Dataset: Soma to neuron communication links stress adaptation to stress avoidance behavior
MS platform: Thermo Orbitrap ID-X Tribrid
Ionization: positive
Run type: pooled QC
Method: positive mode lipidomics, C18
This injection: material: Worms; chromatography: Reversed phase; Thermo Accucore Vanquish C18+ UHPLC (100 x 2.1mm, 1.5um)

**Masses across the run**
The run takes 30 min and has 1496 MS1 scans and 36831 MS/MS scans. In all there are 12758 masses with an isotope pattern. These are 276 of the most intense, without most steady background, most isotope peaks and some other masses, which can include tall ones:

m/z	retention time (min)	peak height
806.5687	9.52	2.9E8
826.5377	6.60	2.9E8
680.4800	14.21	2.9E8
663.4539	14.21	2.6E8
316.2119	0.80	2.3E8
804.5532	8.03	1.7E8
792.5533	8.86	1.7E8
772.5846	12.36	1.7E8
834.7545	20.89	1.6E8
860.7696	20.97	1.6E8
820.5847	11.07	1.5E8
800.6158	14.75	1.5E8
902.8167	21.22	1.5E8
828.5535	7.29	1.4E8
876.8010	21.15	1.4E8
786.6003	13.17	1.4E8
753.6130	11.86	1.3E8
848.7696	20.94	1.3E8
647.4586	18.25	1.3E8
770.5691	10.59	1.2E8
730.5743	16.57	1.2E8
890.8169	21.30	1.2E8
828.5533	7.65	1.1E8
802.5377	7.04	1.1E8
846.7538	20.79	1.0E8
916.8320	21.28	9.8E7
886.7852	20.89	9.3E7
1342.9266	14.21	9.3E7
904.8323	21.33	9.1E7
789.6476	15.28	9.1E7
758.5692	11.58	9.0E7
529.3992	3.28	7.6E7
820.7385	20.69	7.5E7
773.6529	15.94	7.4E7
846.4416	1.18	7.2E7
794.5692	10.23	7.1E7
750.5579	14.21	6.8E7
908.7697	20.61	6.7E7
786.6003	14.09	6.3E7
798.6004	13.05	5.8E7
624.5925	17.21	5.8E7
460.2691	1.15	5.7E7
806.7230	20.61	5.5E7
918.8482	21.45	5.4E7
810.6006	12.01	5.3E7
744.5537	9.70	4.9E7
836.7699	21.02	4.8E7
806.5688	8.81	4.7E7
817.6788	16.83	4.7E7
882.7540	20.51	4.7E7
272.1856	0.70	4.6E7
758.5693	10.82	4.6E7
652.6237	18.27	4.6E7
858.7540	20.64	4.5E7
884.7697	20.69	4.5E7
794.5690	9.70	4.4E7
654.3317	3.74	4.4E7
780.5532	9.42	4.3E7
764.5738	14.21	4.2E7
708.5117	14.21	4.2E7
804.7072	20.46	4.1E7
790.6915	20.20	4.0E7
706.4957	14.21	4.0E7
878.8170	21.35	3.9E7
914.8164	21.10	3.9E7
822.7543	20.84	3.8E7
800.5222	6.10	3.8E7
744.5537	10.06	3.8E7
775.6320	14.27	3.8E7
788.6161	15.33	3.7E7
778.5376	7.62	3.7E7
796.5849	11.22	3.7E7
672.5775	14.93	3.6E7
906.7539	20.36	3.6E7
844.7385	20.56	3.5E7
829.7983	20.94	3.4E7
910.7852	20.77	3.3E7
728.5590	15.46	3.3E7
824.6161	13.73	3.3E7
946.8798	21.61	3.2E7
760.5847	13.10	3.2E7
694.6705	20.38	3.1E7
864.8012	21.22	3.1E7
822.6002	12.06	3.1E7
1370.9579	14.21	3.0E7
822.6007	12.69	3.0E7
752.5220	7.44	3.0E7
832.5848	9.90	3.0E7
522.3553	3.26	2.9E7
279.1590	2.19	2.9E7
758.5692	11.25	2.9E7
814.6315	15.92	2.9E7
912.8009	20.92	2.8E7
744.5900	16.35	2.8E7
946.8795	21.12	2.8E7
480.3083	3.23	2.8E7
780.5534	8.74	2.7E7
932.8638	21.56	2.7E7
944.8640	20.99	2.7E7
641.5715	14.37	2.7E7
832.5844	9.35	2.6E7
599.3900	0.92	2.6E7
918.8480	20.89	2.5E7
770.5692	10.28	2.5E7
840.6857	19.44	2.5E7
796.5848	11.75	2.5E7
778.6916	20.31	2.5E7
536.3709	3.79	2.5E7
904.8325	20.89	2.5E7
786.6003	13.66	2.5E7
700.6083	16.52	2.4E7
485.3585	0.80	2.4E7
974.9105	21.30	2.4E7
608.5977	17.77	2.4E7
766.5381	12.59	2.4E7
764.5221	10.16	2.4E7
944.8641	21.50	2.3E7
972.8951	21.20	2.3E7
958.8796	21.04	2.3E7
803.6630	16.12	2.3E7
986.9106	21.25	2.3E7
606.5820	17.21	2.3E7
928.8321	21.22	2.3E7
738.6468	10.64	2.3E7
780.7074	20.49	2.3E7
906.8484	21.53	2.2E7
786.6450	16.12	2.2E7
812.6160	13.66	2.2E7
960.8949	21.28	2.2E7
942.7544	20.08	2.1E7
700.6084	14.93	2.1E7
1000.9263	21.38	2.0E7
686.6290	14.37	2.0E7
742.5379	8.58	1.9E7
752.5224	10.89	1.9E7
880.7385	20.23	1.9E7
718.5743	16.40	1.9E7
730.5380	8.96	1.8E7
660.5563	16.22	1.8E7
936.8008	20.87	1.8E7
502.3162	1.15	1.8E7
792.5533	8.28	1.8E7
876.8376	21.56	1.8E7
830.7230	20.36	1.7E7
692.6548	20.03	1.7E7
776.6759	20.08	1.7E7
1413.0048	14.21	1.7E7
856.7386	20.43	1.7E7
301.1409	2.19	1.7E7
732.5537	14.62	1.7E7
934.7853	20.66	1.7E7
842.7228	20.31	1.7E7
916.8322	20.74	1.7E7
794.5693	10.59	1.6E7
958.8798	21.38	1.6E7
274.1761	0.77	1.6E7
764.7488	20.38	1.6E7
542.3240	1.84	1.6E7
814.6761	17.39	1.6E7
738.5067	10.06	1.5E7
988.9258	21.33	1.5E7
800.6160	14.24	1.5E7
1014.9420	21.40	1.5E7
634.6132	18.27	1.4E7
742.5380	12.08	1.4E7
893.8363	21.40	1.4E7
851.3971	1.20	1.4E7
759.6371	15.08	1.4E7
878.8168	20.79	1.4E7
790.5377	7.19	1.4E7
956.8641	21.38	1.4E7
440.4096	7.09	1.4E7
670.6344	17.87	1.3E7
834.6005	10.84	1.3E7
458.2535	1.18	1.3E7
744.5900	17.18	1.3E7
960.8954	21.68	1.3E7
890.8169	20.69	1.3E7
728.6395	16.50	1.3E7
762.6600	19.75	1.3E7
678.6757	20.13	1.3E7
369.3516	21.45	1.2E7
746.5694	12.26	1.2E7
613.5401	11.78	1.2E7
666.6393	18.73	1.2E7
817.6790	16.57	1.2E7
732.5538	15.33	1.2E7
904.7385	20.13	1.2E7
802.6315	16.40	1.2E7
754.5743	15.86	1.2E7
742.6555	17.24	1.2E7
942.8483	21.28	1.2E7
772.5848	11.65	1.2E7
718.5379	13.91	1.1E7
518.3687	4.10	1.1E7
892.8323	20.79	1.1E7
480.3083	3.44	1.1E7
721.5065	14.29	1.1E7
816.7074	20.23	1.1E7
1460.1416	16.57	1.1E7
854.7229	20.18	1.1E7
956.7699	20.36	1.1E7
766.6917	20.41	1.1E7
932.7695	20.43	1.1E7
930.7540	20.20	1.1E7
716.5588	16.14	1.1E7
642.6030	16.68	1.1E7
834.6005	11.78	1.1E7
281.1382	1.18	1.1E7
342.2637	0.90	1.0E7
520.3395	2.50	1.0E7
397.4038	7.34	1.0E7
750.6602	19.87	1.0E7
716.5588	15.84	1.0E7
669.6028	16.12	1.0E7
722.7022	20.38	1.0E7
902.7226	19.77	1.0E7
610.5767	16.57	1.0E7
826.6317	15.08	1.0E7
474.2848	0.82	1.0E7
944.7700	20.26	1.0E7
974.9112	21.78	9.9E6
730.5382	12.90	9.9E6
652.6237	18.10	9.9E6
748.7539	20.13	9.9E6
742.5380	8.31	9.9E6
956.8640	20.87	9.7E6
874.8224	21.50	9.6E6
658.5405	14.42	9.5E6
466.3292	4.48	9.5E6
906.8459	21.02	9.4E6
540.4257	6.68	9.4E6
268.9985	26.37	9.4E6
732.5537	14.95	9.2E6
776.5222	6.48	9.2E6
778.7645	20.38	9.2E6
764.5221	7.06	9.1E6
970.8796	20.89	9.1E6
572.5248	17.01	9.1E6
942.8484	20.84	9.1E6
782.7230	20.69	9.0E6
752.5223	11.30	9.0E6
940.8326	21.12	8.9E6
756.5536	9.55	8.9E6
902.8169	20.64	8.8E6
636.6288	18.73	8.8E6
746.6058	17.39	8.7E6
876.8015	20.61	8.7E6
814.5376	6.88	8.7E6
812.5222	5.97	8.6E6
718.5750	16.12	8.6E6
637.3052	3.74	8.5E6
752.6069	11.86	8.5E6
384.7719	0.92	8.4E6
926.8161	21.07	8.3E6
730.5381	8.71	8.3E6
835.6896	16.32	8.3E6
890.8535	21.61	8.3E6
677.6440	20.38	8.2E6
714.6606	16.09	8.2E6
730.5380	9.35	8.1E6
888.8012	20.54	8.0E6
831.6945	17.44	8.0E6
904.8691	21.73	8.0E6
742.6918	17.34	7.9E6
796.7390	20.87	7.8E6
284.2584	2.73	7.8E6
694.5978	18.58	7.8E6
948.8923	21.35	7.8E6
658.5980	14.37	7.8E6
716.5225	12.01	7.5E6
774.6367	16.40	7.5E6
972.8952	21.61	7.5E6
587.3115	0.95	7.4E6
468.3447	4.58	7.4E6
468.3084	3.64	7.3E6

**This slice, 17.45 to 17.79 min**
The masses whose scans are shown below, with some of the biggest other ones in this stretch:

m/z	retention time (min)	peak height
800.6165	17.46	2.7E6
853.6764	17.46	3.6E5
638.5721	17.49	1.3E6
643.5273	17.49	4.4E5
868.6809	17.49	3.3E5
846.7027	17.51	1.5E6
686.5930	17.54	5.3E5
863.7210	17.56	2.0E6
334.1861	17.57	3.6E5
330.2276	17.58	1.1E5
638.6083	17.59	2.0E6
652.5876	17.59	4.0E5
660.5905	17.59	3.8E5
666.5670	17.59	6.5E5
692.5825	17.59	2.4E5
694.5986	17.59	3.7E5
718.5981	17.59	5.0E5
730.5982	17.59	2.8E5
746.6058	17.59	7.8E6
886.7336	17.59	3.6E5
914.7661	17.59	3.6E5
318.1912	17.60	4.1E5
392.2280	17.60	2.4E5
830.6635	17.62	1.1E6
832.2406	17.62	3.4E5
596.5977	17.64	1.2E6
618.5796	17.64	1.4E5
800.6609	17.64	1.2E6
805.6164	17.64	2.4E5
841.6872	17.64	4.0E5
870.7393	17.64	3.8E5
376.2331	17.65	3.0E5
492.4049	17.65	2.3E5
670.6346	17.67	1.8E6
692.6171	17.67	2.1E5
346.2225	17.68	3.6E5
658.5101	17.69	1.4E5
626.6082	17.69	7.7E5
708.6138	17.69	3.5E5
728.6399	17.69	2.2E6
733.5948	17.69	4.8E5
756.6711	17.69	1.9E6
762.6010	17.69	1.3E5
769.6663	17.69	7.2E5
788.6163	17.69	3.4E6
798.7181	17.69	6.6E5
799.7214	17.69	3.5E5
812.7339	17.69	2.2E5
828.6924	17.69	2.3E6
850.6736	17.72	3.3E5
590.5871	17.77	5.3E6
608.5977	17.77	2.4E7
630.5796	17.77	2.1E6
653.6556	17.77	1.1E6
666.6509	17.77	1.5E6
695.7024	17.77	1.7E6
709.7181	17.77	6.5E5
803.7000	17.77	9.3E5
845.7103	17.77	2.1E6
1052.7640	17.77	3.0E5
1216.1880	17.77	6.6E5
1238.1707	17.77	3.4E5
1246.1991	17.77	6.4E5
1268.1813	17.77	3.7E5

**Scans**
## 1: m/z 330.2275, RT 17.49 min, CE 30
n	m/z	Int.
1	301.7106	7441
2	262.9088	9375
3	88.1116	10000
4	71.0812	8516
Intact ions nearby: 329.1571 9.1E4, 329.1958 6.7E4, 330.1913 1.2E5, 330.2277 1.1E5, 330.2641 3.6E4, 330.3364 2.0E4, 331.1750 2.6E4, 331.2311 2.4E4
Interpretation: Best ion formula, uncertain: C17H32NO5+. Some main peaks are unassigned, so the spectrum may be mixed. The spectrum may be mixed.

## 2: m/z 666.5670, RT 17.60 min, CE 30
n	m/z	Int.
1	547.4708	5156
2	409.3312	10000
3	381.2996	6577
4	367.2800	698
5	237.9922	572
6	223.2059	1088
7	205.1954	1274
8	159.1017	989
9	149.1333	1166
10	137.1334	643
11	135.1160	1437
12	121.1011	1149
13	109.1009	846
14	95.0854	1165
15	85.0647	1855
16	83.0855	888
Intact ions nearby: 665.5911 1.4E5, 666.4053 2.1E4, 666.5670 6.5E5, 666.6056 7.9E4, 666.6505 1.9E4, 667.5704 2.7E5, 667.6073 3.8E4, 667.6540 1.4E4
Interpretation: The ion is C40H76NO6+.
Peak formulas, by exact mass:
83.0855: C6H11+
85.0647: C5H9O+
95.0854: C7H11+
109.1009: C8H13+
121.1011: C9H13+
135.1160: C10H15+
159.1017: C8H15O3+
205.1954: C15H25+
223.2059: C15H27O+
381.2996: C23H41O4+
409.3312: C25H45O4+
547.4708: C35H63O4+

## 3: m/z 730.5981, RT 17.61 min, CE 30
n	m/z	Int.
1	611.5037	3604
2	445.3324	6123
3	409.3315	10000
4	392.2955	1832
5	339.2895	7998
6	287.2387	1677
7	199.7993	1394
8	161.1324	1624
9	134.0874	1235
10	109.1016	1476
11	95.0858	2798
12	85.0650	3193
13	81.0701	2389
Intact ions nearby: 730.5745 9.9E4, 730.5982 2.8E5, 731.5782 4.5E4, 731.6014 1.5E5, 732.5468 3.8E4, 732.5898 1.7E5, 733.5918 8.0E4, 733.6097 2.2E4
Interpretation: Best ion formula, uncertain: C45H80NO6+.
Peak formulas, by exact mass:
81.0701: C6H9+
85.0650: C5H9O+
95.0858: C7H11+
109.1016: C8H13+
161.1324: C12H17+
339.2895: C21H39O3+
409.3315: C25H45O4+
611.5037: C40H67O4+

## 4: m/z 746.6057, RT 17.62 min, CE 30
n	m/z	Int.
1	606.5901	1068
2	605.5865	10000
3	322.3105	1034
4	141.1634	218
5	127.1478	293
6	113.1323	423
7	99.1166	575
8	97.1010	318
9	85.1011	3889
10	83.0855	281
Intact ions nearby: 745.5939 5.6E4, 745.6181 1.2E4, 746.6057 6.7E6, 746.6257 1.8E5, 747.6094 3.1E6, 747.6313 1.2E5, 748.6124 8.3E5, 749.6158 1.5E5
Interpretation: Likely formula C42H84NO7P ([M+H]+, ion C42H85NO7P+). Class: Glycerophospholipids.
Peak formulas, by exact mass:
85.1011: C6H13+
99.1166: C7H15+
113.1323: C8H17+
322.3105: C21H40NO+
605.5865: C40H77O3+

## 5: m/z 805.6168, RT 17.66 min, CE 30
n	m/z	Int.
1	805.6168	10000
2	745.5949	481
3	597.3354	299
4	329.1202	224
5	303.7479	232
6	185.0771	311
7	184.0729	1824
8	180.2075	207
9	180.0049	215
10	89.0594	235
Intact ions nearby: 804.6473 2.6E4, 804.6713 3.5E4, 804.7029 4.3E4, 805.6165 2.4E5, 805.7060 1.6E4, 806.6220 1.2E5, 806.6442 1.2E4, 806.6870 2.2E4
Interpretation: Precursor loses C2H4O2 to 745.5949. Low-mass fragments fit 89.0594 C4H9O2+. Formula: undetermined. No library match.

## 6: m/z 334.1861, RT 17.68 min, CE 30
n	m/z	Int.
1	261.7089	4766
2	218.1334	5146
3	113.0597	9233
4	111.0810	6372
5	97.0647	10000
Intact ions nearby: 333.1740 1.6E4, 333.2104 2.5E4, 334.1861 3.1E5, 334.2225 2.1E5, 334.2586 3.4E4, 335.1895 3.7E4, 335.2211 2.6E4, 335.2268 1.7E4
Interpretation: Likely formula C15H24O7 ([M+NH4]+, ion C15H28NO7+). This scan alone may not settle the call.
Peak formulas, by exact mass:
97.0647: C6H9O+
111.0810: C7H11O+
113.0597: C6H9O2+

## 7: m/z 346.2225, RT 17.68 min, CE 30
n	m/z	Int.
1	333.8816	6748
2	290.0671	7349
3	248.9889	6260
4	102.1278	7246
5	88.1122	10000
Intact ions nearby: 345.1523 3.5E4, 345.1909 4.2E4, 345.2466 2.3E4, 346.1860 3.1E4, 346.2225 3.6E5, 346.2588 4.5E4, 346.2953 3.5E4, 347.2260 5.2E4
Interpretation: Best ion formula, uncertain: C17H32NO6+. This scan alone may not settle the call. Some main peaks are unassigned, so the spectrum may be mixed.

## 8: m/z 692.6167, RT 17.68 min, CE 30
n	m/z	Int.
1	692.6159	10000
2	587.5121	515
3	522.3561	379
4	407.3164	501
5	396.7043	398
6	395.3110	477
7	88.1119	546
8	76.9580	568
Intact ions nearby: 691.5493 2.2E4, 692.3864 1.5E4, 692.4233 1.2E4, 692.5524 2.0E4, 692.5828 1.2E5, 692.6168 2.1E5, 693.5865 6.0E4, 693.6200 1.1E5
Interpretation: The ion is C41H83NNaO5+. This ion alone may not settle the call.

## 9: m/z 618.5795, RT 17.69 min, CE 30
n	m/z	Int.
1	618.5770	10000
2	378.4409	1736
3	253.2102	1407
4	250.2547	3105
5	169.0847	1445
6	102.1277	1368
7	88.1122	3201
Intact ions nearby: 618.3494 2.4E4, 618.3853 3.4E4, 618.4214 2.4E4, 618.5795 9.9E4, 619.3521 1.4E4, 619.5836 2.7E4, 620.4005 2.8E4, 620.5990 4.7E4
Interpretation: The ion is C38H77NNaO3+. This ion alone may not settle the call.

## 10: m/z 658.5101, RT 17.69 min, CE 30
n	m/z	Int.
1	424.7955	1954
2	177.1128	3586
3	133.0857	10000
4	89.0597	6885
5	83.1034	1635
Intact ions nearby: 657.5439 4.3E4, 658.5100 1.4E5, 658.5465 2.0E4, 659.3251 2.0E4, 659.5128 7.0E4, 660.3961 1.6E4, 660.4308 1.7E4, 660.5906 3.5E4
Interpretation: Likely formula C33H68O11 ([M+NH4]+, ion C33H72NO11+).
Possible structures for C33H68O11 [M+NH4]+ (probability):
0.18 C13-Alcohol-10-ethoxylate, CCCCCCCCCCCCCOCCOCCOCCOCCOCCOCCOCCOCCOCCOCCO
0.82 other
Peak formulas, by exact mass:
89.0597: C4H9O2+
133.0857: C6H13O3+
177.1128: C8H17O4+

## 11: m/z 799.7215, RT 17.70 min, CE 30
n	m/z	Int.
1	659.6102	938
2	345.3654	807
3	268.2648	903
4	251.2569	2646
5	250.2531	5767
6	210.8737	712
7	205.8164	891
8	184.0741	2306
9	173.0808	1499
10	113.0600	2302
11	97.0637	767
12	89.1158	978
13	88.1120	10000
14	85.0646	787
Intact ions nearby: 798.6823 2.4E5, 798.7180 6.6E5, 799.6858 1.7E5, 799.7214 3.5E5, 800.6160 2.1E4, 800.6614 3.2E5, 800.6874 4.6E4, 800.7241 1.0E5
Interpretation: Low-mass fragments fit 173.0808 C8H13O4+, 113.0600 C6H9O2+, 88.1120 C5H14N+, 85.0646 C5H9O+. Formula: undetermined. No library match.

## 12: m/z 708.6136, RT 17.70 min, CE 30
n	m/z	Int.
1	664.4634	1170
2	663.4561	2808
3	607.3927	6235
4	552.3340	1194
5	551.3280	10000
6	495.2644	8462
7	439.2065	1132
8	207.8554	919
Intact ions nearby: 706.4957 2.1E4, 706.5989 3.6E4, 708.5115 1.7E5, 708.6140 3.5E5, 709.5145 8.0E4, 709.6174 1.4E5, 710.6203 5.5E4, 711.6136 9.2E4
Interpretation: Best ion formula, uncertain: C43H82NO6+. The call may need more than this one scan. Some main peaks are unassigned, so the spectrum may be mixed.

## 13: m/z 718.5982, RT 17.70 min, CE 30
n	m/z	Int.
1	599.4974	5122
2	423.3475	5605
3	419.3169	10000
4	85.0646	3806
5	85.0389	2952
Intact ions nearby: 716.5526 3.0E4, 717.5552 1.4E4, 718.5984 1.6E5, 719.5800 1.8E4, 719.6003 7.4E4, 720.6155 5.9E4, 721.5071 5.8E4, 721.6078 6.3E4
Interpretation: Best ion formula, uncertain: C44H80NO6+.

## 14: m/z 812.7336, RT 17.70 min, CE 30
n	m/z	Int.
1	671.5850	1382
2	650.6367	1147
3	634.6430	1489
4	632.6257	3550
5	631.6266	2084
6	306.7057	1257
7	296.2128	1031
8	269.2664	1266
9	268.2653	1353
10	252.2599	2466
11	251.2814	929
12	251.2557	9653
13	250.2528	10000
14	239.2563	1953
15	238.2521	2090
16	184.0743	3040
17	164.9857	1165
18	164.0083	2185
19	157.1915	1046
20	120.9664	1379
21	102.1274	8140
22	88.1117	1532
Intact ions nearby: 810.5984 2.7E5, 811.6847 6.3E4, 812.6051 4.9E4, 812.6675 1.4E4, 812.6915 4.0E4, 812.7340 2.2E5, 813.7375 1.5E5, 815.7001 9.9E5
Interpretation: Low-mass fragments fit 102.1274 C6H16N+, 88.1117 C5H14N+. Formula: undetermined. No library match.

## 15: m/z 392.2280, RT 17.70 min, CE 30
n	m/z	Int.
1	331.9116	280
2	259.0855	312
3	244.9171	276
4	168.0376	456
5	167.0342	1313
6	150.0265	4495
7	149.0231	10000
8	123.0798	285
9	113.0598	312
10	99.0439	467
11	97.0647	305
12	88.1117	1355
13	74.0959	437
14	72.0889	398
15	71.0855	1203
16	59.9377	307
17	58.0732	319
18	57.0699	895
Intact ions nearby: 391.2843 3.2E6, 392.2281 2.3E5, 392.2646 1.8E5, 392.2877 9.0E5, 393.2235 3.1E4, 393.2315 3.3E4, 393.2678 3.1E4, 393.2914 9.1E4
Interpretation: Best ion formula, uncertain: C18H34NO8+. The call may need more than this one scan. The spectrum may be mixed.
Peak formulas, by exact mass:
57.0699: C4H9+
71.0855: C5H11+
99.0439: C5H7O2+
149.0231: C8H5O3+
167.0342: C8H7O4+

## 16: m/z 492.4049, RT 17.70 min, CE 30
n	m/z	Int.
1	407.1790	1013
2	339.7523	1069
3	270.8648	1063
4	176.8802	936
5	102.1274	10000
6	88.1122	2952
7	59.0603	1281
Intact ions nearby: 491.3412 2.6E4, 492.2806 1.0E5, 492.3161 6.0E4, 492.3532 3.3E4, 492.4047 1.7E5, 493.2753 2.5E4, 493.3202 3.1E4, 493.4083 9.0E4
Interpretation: Best ion formula, uncertain: C30H54NO4+. The spectrum may be mixed.
Peak formulas, by exact mass:
88.1122: C5H14N+
102.1274: C6H16N+

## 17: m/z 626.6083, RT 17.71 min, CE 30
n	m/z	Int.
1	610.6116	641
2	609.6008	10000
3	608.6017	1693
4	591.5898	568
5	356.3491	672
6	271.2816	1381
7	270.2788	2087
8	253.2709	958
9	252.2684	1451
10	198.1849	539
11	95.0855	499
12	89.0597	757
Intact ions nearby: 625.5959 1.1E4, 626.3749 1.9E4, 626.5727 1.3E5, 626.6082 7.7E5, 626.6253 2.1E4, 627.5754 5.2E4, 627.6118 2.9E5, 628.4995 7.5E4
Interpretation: Best ion formula, uncertain: C39H80NO4+.

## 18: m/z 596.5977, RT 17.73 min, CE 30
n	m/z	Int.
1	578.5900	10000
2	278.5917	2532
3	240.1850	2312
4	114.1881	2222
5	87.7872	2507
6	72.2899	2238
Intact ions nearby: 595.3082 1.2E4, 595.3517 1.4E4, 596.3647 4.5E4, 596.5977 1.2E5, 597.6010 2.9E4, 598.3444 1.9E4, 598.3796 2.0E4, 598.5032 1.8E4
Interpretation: Best ion formula, uncertain: C38H78NO3+. This scan alone may not settle the call.

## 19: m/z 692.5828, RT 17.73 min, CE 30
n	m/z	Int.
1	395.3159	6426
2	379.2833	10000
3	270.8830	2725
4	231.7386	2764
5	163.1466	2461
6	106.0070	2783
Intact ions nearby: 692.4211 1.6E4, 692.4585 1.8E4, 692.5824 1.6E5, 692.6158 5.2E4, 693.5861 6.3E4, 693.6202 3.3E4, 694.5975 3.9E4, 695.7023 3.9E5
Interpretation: Best ion formula, uncertain: C42H78NO6+.
Peak formulas, by exact mass:
379.2833: C23H39O4+
395.3159: C24H43O4+

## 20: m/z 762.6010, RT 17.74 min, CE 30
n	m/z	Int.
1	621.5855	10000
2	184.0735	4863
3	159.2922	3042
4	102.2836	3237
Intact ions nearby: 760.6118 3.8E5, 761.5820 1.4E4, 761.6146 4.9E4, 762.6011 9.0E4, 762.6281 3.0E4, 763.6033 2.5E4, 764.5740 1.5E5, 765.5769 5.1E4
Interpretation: Best ion formula, uncertain: C42H85NO8P+.

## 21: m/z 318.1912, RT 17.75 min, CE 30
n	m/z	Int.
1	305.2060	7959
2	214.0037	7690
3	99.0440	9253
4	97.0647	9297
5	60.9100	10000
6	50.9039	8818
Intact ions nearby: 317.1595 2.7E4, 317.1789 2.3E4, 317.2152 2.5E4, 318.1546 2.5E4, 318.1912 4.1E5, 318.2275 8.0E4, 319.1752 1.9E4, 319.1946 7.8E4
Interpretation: The ion is C15H28NO6+. This scan alone may not settle the call. Some main peaks are unassigned, so the spectrum may be mixed.

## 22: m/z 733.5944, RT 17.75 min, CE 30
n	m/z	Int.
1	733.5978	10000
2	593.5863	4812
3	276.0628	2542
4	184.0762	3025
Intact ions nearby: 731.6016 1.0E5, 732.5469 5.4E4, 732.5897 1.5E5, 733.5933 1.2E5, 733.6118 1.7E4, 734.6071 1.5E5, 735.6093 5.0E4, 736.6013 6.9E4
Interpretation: Best ion formula, uncertain: C41H83NO7P+. What was isolated is the M+1 isotope of that ion.

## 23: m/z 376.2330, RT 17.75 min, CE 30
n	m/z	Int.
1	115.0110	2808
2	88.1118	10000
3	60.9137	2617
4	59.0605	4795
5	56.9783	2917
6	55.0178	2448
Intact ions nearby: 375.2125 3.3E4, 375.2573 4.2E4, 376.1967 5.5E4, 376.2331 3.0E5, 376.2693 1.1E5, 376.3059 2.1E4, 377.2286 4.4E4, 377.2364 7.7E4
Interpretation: Best ion formula, uncertain: C18H34NO7+. This scan alone may not settle the call. Some main peaks are unassigned, so the spectrum may be mixed.

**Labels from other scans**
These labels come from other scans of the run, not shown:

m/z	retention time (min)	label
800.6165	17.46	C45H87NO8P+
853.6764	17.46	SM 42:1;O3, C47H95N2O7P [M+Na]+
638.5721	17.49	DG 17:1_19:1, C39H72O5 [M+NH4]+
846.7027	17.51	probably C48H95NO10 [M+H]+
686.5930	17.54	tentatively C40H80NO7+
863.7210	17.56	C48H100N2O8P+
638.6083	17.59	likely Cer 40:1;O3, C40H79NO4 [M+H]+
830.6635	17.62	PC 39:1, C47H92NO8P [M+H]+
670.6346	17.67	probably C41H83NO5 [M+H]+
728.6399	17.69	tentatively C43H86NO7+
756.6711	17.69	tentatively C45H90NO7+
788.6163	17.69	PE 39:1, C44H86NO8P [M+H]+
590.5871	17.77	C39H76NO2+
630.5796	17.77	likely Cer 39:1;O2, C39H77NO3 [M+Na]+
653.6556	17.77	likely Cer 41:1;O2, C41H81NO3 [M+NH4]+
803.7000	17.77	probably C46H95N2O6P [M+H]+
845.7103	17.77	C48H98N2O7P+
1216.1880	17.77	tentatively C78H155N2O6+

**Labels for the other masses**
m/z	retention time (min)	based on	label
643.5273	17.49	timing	probably [M+Na]+ of the molecule that gives 638.5721 (DG 17:1_19:1)
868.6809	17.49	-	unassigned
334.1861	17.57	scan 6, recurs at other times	probably C15H24O7 [M+NH4]+ (perhaps background, or a peak's tail)
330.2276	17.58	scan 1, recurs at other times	tentatively C17H32NO5+ (the spectrum may be mixed) (perhaps background, or a peak's tail)
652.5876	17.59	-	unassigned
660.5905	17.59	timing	probably [M+Na]+ of the molecule that gives 638.6083 (likely Cer 40:1;O3)
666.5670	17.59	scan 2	C40H76NO6+
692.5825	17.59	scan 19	tentatively C42H78NO6+
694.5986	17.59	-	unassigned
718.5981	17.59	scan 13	tentatively C44H80NO6+
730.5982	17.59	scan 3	tentatively C45H80NO6+
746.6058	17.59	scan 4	probably C42H84NO7P [M+H]+
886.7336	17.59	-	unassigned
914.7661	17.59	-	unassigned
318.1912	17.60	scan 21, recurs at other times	probably C15H28NO6+ (the spectrum may be mixed) (perhaps background, or a peak's tail)
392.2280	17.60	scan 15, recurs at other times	tentatively C18H34NO8+ (the spectrum may be mixed) (perhaps background, or a peak's tail)
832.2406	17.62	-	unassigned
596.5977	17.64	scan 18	tentatively C38H78NO3+
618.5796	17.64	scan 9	probably C38H77NNaO3+
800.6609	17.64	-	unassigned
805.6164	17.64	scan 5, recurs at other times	unassigned (perhaps background, or a peak's tail)
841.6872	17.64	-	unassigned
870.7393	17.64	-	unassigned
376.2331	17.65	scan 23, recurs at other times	tentatively C18H34NO7+ (the spectrum may be mixed) (perhaps background, or a peak's tail)
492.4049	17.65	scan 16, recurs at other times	tentatively C30H54NO4+ (the spectrum may be mixed) (perhaps background, or a peak's tail)
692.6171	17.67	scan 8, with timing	probably [M+Na]+ of the molecule that gives 670.6346 (C41H83NO5)
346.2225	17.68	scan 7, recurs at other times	tentatively C17H32NO6+ (the spectrum may be mixed) (perhaps background, or a peak's tail)
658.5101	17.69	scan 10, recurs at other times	probably C33H68O11 [M+NH4]+ (perhaps background, or a peak's tail)
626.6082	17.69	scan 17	tentatively C39H80NO4+
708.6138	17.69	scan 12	tentatively C43H82NO6+ (the spectrum may be mixed)
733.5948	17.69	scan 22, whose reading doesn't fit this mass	unassigned
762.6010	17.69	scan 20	tentatively C42H85NO8P+
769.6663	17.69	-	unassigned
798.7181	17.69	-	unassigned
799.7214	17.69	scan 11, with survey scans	probably an isotope peak of 798.7181
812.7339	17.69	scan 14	unassigned
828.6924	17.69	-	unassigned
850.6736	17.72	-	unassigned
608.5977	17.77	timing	probably [M+H]+ of the molecule that gives 630.5796 (likely Cer 39:1;O2)
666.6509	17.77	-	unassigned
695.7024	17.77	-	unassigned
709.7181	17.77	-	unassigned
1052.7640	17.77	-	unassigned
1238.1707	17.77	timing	probably [2M+Na]+ of the molecule that gives 630.5796 (likely Cer 39:1;O2)
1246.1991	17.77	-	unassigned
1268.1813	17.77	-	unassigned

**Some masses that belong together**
- At 17.49 min, 2 masses probably come from one molecule, DG 17:1_19:1 (C39H72O5): 638.5721 [M+NH4]+ and 643.5273 [M+Na]+.
- At 17.59 min, 2 masses probably come from one molecule, likely Cer 40:1;O3 (C40H79NO4): 638.6083 [M+H]+ and 660.5905 [M+Na]+.
- At 17.67 min, 2 masses probably come from one molecule, C41H83NO5: 670.6346 [M+H]+ and 692.6171 [M+Na]+.
- At 17.77 min, 3 masses probably come from one molecule, likely Cer 39:1;O2 (C39H77NO3): 630.5796 [M+Na]+, 608.5977 [M+H]+ and 1238.1707 [2M+Na]+.